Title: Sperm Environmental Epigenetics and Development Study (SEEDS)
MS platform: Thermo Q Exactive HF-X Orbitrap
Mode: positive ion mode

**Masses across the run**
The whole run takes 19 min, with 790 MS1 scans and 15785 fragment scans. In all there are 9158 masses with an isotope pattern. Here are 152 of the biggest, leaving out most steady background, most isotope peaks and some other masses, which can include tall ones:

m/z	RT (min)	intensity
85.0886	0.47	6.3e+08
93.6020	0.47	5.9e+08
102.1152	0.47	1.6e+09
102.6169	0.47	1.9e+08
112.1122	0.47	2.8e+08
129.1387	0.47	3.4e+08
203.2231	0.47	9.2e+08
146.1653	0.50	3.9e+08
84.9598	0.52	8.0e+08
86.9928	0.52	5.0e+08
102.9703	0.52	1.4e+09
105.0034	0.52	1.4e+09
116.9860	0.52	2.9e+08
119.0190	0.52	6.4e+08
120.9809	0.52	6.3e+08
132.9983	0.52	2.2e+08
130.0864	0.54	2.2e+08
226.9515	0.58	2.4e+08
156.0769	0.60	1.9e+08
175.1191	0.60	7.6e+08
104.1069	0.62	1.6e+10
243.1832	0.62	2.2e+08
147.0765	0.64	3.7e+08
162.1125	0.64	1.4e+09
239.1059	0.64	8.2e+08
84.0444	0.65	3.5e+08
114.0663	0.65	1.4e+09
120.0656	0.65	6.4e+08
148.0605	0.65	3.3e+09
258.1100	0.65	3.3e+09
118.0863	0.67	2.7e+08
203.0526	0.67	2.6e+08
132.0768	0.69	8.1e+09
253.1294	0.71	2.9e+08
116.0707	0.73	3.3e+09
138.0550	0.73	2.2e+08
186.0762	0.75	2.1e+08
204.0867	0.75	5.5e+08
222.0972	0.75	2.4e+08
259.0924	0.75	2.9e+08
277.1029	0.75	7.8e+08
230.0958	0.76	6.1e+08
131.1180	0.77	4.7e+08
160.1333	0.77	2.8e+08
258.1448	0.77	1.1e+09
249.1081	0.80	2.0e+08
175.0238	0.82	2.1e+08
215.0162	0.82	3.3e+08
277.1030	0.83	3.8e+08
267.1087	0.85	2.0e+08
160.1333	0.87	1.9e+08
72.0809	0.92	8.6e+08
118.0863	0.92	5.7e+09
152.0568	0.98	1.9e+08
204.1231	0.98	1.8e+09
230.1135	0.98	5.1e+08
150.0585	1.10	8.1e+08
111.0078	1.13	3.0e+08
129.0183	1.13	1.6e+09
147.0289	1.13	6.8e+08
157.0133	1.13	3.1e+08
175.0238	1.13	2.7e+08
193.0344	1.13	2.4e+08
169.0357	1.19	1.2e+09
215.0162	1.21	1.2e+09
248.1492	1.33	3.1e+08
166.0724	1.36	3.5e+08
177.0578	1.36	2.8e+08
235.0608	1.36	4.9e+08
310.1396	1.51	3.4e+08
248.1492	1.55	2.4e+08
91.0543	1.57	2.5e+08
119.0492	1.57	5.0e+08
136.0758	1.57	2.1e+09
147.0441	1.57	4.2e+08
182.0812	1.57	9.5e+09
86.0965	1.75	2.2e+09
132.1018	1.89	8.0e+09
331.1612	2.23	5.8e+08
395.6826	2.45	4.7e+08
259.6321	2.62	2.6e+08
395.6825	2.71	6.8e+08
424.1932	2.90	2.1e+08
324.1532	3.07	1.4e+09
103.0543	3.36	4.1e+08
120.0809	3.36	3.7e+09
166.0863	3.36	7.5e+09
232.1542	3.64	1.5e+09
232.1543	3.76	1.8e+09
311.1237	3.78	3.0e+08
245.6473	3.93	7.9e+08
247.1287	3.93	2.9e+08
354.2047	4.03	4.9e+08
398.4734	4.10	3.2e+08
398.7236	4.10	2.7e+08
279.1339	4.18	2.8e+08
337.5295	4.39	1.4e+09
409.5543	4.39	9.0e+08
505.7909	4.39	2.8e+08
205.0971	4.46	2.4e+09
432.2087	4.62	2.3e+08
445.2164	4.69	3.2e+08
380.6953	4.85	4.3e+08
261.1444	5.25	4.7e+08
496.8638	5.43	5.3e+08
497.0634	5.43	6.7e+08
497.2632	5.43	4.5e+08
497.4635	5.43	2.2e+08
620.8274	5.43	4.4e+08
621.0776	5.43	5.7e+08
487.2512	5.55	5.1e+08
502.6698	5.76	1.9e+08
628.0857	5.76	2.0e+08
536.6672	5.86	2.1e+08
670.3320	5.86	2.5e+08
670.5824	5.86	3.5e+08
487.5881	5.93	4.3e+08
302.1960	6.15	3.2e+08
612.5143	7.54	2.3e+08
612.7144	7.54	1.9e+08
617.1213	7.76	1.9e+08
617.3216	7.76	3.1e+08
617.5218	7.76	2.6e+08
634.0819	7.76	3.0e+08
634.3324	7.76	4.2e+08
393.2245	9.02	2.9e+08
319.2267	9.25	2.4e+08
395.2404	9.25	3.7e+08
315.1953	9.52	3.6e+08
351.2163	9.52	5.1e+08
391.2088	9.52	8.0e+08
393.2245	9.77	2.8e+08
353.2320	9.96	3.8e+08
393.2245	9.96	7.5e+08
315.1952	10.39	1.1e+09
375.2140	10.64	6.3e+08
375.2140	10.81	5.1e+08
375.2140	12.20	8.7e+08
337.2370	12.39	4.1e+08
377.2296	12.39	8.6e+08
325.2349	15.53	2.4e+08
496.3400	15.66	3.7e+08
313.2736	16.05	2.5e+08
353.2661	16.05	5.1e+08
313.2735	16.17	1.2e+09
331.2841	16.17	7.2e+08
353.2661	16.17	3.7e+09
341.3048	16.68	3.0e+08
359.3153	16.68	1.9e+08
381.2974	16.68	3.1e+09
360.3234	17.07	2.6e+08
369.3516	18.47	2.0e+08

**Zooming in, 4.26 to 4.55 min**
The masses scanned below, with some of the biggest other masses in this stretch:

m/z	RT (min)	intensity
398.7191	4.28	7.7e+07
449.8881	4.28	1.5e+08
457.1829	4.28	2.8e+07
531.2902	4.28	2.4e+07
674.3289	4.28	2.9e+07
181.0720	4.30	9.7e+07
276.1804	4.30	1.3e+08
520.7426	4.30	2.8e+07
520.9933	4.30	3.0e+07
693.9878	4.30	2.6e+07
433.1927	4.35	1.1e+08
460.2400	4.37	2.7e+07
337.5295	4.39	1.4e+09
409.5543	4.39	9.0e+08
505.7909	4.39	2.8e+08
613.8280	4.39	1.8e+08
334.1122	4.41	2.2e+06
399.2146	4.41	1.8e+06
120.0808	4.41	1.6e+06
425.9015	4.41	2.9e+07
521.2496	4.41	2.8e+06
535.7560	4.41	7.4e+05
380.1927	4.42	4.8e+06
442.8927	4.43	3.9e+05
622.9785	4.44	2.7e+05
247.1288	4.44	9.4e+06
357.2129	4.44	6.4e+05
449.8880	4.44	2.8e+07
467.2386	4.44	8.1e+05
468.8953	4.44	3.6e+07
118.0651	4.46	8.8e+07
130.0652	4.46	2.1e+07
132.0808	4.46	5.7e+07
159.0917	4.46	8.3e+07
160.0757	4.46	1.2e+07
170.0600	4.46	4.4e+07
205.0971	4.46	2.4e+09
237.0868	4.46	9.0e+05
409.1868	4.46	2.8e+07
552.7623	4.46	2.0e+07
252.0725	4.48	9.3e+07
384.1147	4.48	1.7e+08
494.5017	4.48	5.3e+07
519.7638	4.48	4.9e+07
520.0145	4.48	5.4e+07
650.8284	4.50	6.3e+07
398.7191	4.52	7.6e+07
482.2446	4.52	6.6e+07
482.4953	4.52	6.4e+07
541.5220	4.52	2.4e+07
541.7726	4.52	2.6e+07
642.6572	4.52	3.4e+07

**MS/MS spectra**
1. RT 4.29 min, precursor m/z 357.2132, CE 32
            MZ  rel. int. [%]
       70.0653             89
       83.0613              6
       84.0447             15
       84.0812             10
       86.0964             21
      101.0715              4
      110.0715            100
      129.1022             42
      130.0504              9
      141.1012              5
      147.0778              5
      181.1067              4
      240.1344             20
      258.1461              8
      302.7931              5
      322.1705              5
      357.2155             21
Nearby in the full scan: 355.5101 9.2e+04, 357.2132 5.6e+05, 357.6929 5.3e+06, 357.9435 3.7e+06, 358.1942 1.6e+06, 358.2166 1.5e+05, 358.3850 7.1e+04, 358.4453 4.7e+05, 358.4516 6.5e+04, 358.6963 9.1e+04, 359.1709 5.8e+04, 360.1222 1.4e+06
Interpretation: Tentative composition C16H29N4O5+. This spectrum alone may not be enough to confirm it. The spectrum may be mixed.
Peak formulas, by exact mass: 357.2155 precursor | 240.1344 C11H18N3O3+ | 181.1067 C7H17O5+ | 130.0504 C5H8NO3+ | 129.1022 C6H13N2O+ | 110.0715 C5H8N3+ | 101.0715 C4H9N2O+ | 86.0964 C5H12N+ | 84.0812 C5H10N+ | 84.0447 C4H6NO+ | 83.0613 C4H7N2+ | 70.0653 C4H8N+
Ranked candidates: PyroGlu-Val-Lys, CC(C)C(NC(=O)C1CCC(=O)N1)C(=O)NC(CCCCN)C(=O)O as [M+H]+ 27% | glutamylvalyllysine, CC(C)C(NC(=O)C(N)CCC(=O)O)C(=O)NC(CCCCN)C(=O)O as [M+H-H2O]+ 5% | none of these 68%

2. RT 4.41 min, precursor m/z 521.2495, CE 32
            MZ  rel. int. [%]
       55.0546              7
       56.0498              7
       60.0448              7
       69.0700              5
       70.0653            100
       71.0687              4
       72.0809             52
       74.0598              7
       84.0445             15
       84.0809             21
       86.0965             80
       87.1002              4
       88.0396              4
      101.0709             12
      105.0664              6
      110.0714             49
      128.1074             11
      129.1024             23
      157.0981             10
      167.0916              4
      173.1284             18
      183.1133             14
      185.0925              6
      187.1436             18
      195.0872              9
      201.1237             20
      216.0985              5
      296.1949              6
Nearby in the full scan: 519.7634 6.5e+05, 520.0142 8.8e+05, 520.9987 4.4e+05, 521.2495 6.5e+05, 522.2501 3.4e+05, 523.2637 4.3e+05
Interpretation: Fragments with one fitting formula: 173.1284 C8H17N2O2+, 129.1024 C6H13N2O+, 128.1074 C7H14NO+, 110.0714 C5H8N3+, 105.0664 C3H9N2O2+, 101.0709 C4H9N2O+, 86.0965 C5H12N+, 84.0809 C5H10N+, 84.0445 C4H6NO+, 74.0598 C3H8NO+, 72.0809 C4H10N+, 70.0653 C4H8N+, 60.0448 C2H6NO+, 56.0498 C3H6N+, 55.0546 C4H7+. Commonly read as 110.0714 (histidine immonium), 86.0965 (leucine or isoleucine immonium), 84.0809 (lysine or pipecolate immonium), though other structures fit. Formula: undetermined. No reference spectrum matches.

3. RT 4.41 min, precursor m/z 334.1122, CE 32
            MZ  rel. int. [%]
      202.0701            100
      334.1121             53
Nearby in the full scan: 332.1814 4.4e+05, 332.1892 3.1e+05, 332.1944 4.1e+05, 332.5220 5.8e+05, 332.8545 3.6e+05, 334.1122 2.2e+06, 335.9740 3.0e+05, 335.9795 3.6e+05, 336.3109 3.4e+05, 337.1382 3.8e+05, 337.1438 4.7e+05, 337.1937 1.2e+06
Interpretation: Tentative composition C12H17N5NaO5+. A better scan would help confirm this.
Peak formulas, by exact mass: 334.1121 precursor | 202.0701 C7H9N5NaO+
Ranked candidates for C12H17N5O5 [M+Na]+: N2,N2-Dimethylguanosine, CN(C)c1nc2c(ncn2C2OC(CO)C(O)C2O)c(=O)[nH]1 25% | CCNc1nc2c(ncn2C2OC(CO)C(O)C2O)c(=O)[nH]1 3% | none of these 72%

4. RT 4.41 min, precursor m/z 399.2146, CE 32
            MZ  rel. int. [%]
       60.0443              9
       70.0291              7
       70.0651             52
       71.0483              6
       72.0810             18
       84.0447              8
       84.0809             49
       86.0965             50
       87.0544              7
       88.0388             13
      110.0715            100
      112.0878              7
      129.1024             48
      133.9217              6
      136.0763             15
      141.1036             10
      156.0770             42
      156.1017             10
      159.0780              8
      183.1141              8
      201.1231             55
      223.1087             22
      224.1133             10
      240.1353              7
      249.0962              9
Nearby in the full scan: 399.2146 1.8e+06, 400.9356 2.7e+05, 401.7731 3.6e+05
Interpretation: Fragments with one fitting formula: 156.1017 C8H14NO2+, 156.0770 C6H10N3O2+, 136.0763 C8H10NO+, 129.1024 C6H13N2O+, 110.0715 C5H8N3+, 88.0388 C3H6NO2+, 86.0965 C5H12N+, 84.0809 C5H10N+, 84.0447 C4H6NO+, 72.0810 C4H10N+, 70.0651 C4H8N+, 70.0291 C3H4NO+, 60.0443 C2H6NO+. Commonly read as 136.0763 (tyrosine immonium), 110.0715 (histidine immonium), 86.0965 (leucine or isoleucine immonium), though other structures fit. Formula: undetermined. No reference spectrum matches.

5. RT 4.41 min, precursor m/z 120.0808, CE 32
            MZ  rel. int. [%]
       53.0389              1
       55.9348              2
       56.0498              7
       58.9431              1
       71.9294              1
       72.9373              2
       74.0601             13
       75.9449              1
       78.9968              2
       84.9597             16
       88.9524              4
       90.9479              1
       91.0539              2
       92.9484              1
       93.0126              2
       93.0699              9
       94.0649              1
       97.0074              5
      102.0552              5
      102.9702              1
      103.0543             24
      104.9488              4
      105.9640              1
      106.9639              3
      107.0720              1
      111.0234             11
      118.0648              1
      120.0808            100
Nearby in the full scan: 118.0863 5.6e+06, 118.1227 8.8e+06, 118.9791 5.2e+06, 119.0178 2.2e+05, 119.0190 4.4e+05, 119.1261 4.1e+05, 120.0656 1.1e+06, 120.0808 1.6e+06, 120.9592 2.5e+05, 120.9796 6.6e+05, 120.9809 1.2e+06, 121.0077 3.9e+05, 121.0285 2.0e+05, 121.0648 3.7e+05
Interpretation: Composition C8H10N+; not identified further. A better scan would help confirm this.

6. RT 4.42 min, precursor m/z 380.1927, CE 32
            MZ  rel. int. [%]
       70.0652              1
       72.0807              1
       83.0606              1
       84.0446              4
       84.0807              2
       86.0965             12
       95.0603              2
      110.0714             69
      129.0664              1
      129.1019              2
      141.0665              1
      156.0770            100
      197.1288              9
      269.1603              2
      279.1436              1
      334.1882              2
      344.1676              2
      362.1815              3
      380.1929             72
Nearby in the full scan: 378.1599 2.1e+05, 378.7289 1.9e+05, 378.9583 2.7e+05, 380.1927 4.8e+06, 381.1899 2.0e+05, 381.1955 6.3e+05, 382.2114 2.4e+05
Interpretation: Tentative composition C17H26N5O5+.
Peak formulas, by exact mass: 380.1929 precursor | 197.1288 C10H17N2O2+ | 156.0770 C6H10N3O2+ | 110.0714 C5H8N3+ | 86.0965 C5H12N+ | 84.0446 C4H6NO+

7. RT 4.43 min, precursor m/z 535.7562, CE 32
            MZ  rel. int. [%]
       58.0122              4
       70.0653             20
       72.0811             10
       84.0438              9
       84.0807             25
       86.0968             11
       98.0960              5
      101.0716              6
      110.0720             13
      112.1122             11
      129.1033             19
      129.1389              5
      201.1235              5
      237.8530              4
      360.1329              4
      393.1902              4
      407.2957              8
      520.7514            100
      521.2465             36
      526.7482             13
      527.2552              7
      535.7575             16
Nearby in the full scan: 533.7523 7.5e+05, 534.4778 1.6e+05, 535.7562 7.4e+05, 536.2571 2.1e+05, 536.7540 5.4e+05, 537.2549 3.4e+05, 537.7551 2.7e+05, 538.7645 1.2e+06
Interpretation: Fragments with one fitting formula: 129.1389 C7H17N2+, 112.1122 C7H14N+, 101.0716 C4H9N2O+, 86.0968 C5H12N+, 84.0807 C5H10N+, 72.0811 C4H10N+, 70.0653 C4H8N+. Commonly read as 84.0807 (lysine or pipecolate immonium), 70.0653 (proline immonium), though other structures fit. Formula: undetermined. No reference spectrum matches.

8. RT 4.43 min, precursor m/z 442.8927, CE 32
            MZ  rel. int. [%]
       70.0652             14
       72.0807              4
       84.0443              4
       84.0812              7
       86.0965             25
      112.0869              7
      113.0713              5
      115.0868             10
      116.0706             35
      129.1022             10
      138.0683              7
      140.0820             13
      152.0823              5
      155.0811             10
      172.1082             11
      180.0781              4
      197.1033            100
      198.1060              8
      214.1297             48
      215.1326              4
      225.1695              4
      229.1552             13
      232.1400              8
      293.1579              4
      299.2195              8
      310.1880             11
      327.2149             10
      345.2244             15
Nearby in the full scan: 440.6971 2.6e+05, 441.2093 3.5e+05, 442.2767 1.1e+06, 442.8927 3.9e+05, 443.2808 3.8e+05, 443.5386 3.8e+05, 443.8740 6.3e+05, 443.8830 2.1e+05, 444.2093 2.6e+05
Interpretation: Fragments with one fitting formula: 172.1082 C7H14N3O2+, 152.0823 C7H10N3O+, 140.0820 C6H10N3O+, 129.1022 C6H13N2O+, 116.0706 C5H10NO2+, 115.0868 C5H11N2O+, 112.0869 C5H10N3+, 86.0965 C5H12N+, 84.0812 C5H10N+, 70.0652 C4H8N+. Commonly read as 86.0965 (leucine or isoleucine immonium), though other structures fit. Formula: undetermined. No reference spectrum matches. The spectrum may be mixed.

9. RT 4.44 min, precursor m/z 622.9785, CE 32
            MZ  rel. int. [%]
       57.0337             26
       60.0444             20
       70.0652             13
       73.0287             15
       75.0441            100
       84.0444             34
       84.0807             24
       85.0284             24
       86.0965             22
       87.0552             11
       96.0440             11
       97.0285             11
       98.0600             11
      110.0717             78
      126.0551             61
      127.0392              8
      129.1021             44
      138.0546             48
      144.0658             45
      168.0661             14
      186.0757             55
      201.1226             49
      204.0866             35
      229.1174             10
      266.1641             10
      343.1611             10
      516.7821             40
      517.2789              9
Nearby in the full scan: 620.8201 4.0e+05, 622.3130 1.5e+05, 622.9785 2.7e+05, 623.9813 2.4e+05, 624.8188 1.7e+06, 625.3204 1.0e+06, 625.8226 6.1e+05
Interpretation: Fragments with one fitting formula: 168.0661 C8H10NO3+, 144.0658 C6H10NO3+, 129.1021 C6H13N2O+, 127.0392 C6H7O3+, 126.0551 C6H8NO2+, 110.0717 C5H8N3+, 98.0600 C5H8NO+, 97.0285 C5H5O2+, 87.0552 C3H7N2O+, 86.0965 C5H12N+, 85.0284 C4H5O2+, 84.0807 C5H10N+, 84.0444 C4H6NO+, 75.0441 C3H7O2+, 73.0287 C3H5O2+, 70.0652 C4H8N+, 60.0444 C2H6NO+, 57.0337 C3H5O+. Commonly read as 110.0717 (histidine immonium), 86.0965 (leucine or isoleucine immonium), 84.0807 (lysine or pipecolate immonium), though other structures fit. Formula: undetermined. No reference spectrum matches.

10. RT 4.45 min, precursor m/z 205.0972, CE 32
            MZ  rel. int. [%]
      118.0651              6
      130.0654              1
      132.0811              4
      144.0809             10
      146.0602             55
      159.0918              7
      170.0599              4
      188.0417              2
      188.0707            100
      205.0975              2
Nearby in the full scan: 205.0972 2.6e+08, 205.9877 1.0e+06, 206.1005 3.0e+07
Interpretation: [M+H]+, C11H12N2O2, NC(Cc1c[nH]c2ccccc12)C(=O)O, Tryptophan [level 2] Could also be O=C(O)CNCc1c[nH]c2ccccc12. Compound class: Organoheterocyclic compounds > Indoles and derivatives.
Peak formulas, by exact mass: 205.0975 precursor | 188.0707 C11H10NO2+ (loss of NH3) | 170.0599 C11H8NO+ (loss of H2O + NH3) | 159.0918 C10H11N2+ (loss of CH2O2) | 146.0602 C9H8NO+ (loss of C2H5NO) | 144.0809 C10H10N+ (loss of CH3NO2) | 132.0811 C9H10N+ (loss of C2H3NO2) | 130.0654 C9H8N+ (loss of C2H5NO2) | 118.0651 C8H8N+ (loss of C3H5NO2)

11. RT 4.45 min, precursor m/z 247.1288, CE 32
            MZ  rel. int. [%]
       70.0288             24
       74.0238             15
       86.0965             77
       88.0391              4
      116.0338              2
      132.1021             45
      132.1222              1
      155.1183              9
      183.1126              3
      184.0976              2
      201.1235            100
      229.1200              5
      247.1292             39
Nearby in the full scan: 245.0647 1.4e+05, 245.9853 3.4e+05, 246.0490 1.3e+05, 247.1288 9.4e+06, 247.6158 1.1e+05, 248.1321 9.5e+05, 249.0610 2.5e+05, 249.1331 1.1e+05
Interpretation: Ion C10H19N2O5+, likely [M+H]+ of C10H18N2O5; structure open.
Peak formulas, by exact mass: 247.1292 precursor | 201.1235 C9H17N2O3+ (loss of CH2O2) | 155.1183 C8H15N2O+ (loss of C2H4O4) | 132.1021 C6H14NO2+ | 88.0391 C3H6NO2+ | 86.0965 C5H12N+ | 74.0238 C2H4NO2+ | 70.0288 C3H4NO+
Ranked candidates for C10H18N2O5 [M+H]+: beta-Aspartylleucine, CC(C)CC(NC(=O)CC(N)C(=O)O)C(=O)O 43% | Asp-Ile, CCC(C)C(NC(=O)C(N)CC(=O)O)C(=O)O 3% | none of these 54%

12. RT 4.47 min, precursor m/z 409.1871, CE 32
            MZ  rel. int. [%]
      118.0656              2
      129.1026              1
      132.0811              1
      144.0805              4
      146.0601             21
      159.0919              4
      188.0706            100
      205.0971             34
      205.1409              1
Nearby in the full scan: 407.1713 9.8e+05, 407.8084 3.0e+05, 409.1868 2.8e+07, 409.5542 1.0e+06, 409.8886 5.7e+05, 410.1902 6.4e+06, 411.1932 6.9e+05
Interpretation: Comes out with scan 10, and the two masses fit one molecule, C11H12N2O2, as [M+H]+ there and [2M+H]+ here. That would make the ion C22H25N4O4+.
Peak formulas, by exact mass: 205.0971 C11H13N2O2+ | 188.0706 C11H10NO2+ | 146.0601 C9H8NO+

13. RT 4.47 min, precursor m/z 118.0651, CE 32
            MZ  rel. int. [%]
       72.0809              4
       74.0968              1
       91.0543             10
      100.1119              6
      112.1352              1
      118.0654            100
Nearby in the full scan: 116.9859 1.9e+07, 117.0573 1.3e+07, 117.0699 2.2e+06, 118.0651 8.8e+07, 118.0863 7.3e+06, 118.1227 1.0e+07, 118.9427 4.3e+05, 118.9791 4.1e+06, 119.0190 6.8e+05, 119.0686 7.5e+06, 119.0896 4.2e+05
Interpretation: Composition C8H8N+; not identified further.

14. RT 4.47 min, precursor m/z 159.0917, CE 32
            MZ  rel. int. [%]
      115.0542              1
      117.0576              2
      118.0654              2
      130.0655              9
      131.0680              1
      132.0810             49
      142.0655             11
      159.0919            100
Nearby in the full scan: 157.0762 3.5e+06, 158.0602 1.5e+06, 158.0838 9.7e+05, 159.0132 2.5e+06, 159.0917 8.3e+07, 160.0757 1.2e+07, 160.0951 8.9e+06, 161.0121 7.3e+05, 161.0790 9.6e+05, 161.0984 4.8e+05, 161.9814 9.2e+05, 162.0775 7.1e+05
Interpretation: Composition C10H11N2+; not identified further.
Peak formulas, by exact mass: 159.0919 precursor | 142.0655 C10H8N+ (loss of NH3) | 132.0810 C9H10N+ (loss of HCN) | 130.0655 C9H8N+ (loss of CH3N)

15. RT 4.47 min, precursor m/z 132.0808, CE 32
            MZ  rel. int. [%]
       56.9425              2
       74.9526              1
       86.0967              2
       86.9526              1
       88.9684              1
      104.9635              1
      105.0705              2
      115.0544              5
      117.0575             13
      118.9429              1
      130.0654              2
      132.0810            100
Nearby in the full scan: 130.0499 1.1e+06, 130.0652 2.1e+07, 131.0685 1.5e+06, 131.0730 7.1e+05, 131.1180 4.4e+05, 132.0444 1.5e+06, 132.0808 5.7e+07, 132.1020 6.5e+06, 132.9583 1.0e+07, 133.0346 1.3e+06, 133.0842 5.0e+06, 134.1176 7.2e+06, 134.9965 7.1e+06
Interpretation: Appears at about the same time as scan 14, which has this ion among its fragments, so it may be a piece broken off in the ion source. Without that clue: Composition C9H10N+; not identified further. Class: Indoles and derivatives.
Peak formulas, by exact mass: 132.0810 precursor | 117.0575 C8H7N+• | 115.0544 C9H7+ (loss of NH3) | 105.0705 C8H9+ (loss of HCN)

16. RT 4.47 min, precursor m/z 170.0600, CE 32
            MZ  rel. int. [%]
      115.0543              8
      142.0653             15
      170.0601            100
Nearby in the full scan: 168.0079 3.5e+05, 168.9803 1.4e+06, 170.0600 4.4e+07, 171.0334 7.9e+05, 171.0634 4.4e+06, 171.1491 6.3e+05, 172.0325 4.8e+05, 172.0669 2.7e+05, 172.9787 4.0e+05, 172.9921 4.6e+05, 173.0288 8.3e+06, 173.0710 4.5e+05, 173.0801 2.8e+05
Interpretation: Composition C11H8NO+; not identified further.
Peak formulas, by exact mass: 170.0601 precursor | 142.0653 C10H8N+ (loss of CO) | 115.0543 C9H7+ (loss of C2HNO)
Ranked candidates: 3-amino-2-naphthoic acid, Nc1cc2ccccc2cc1C(=O)O as [M+H-H2O]+ 13% | Indoleacrylic acid, O=C(O)C=Cc1c[nH]c2ccccc12 as [M+H-H2O]+ 4% | pyrrolo[1,2-a]indol-4-one, O=C1c2ccccc2-n2cccc21 as [M+H]+ 4% | 2H-indeno[1,2-c]pyrrol-4-one, O=C1c2ccccc2-c2c[nH]cc21 as [M+H]+ 3% | 1H-indeno[1,2-b]pyrrol-4-one, O=C1c2ccccc2-c2[nH]ccc21 as [M+H]+ 3% | none of these 73%

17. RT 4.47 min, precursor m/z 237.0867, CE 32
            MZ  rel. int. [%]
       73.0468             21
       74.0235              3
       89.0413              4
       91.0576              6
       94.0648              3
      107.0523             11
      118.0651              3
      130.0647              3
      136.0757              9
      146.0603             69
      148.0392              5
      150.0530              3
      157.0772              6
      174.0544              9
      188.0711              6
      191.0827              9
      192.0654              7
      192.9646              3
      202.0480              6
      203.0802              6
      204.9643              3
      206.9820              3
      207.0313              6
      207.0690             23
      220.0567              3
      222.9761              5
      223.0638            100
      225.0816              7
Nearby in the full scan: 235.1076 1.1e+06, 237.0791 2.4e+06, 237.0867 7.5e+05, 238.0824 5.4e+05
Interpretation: Reads as siloxane background ion. The spectrum may be mixed.

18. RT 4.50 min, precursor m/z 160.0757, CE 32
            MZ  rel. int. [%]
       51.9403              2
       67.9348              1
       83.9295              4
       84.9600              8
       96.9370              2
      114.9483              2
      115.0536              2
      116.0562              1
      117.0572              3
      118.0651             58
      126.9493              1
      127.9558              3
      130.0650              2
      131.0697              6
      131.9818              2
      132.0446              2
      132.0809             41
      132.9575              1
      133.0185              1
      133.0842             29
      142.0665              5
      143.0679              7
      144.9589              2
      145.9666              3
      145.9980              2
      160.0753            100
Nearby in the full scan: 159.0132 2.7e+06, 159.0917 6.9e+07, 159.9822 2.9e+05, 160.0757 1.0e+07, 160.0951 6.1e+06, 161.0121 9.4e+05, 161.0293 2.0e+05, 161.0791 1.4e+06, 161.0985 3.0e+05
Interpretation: Composition C10H10NO+; not identified further. Another ion of the same compound would help confirm this.
Peak formulas, by exact mass: 160.0753 precursor | 132.0809 C9H10N+ (loss of CO) | 118.0651 C8H8N+ (loss of C2H2O)

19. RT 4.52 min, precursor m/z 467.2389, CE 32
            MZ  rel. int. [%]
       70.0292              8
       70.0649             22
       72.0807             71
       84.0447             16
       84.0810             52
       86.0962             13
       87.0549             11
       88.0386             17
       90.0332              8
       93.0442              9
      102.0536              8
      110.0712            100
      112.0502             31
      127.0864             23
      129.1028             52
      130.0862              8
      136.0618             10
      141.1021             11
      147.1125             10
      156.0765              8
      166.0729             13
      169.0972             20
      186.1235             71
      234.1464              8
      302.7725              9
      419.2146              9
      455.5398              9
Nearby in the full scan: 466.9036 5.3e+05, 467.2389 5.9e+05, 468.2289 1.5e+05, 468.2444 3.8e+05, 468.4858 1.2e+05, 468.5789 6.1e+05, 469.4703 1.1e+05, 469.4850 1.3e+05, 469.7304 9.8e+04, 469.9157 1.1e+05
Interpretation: Fragments with one fitting formula: 169.0972 C8H13N2O2+, 156.0765 C6H10N3O2+, 147.1125 C6H15N2O2+, 141.1021 C7H13N2O+, 136.0618 C5H6N5+, 130.0862 C6H12NO2+, 129.1028 C6H13N2O+, 127.0864 C6H11N2O+, 112.0502 C4H6N3O+, 110.0712 C5H8N3+, 93.0442 C5H5N2+, 87.0549 C3H7N2O+, 86.0962 C5H12N+, 84.0810 C5H10N+, 84.0447 C4H6NO+, 72.0807 C4H10N+, 70.0649 C4H8N+, 70.0292 C3H4NO+. Commonly read as 110.0712 (histidine immonium), 84.0810 (lysine or pipecolate immonium), 84.0447 (glutamate or glutamine fragment), though other structures fit. Formula: undetermined. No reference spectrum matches.

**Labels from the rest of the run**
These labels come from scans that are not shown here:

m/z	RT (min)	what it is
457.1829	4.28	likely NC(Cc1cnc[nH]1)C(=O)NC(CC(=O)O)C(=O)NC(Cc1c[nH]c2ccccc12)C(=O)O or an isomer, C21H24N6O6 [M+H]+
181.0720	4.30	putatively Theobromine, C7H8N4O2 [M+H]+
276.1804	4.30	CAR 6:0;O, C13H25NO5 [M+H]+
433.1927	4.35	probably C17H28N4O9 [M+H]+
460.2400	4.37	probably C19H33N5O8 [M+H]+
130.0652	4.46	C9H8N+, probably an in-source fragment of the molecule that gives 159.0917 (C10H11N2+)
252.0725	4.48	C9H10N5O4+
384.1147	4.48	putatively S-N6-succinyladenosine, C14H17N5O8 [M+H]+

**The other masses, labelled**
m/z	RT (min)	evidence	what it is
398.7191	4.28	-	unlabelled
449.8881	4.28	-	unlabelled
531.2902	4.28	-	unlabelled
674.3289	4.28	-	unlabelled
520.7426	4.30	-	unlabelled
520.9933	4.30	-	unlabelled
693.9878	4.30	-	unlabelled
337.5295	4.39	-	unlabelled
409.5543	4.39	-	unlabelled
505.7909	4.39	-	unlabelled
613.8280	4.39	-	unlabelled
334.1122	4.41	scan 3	tentatively C12H17N5NaO5+
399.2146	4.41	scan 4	unlabelled
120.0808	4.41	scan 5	probably C8H10N+
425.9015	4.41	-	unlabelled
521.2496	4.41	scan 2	unlabelled
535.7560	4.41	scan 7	unlabelled
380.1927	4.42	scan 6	tentatively C17H26N5O5+
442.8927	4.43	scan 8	unlabelled
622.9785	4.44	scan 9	unlabelled
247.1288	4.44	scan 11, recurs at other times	probably C10H18N2O5 [M+H]+ (perhaps background, or a peak's tail)
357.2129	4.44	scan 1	tentatively C16H29N4O5+ (the spectrum may be mixed)
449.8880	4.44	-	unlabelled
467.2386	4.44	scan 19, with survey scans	probably an isotope peak of 466.9038
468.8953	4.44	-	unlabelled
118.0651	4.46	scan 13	probably C8H8N+
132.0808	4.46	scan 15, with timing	C9H10N+, probably an in-source fragment of the molecule that gives 159.0917 (C10H11N2+)
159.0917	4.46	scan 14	C10H11N2+
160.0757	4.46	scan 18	probably C10H10NO+
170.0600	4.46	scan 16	C11H8NO+
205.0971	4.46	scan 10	putatively Tryptophan or an isomer, C11H12N2O2 [M+H]+
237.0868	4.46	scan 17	probably a siloxane background ion
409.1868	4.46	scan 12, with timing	probably [2M+H]+ of the molecule that gives 205.0971 (putatively Tryptophan or an isomer)
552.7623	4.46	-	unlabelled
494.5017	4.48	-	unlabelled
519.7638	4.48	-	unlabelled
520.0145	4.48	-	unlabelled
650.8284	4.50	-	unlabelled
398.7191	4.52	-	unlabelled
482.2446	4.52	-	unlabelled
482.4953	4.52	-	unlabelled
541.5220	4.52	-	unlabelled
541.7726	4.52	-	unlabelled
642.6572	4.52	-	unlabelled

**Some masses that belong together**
- At 4.46 min, 2 masses probably come from one molecule, putatively Tryptophan or an isomer (C11H12N2O2): 205.0971 [M+H]+ and 409.1868 [2M+H]+.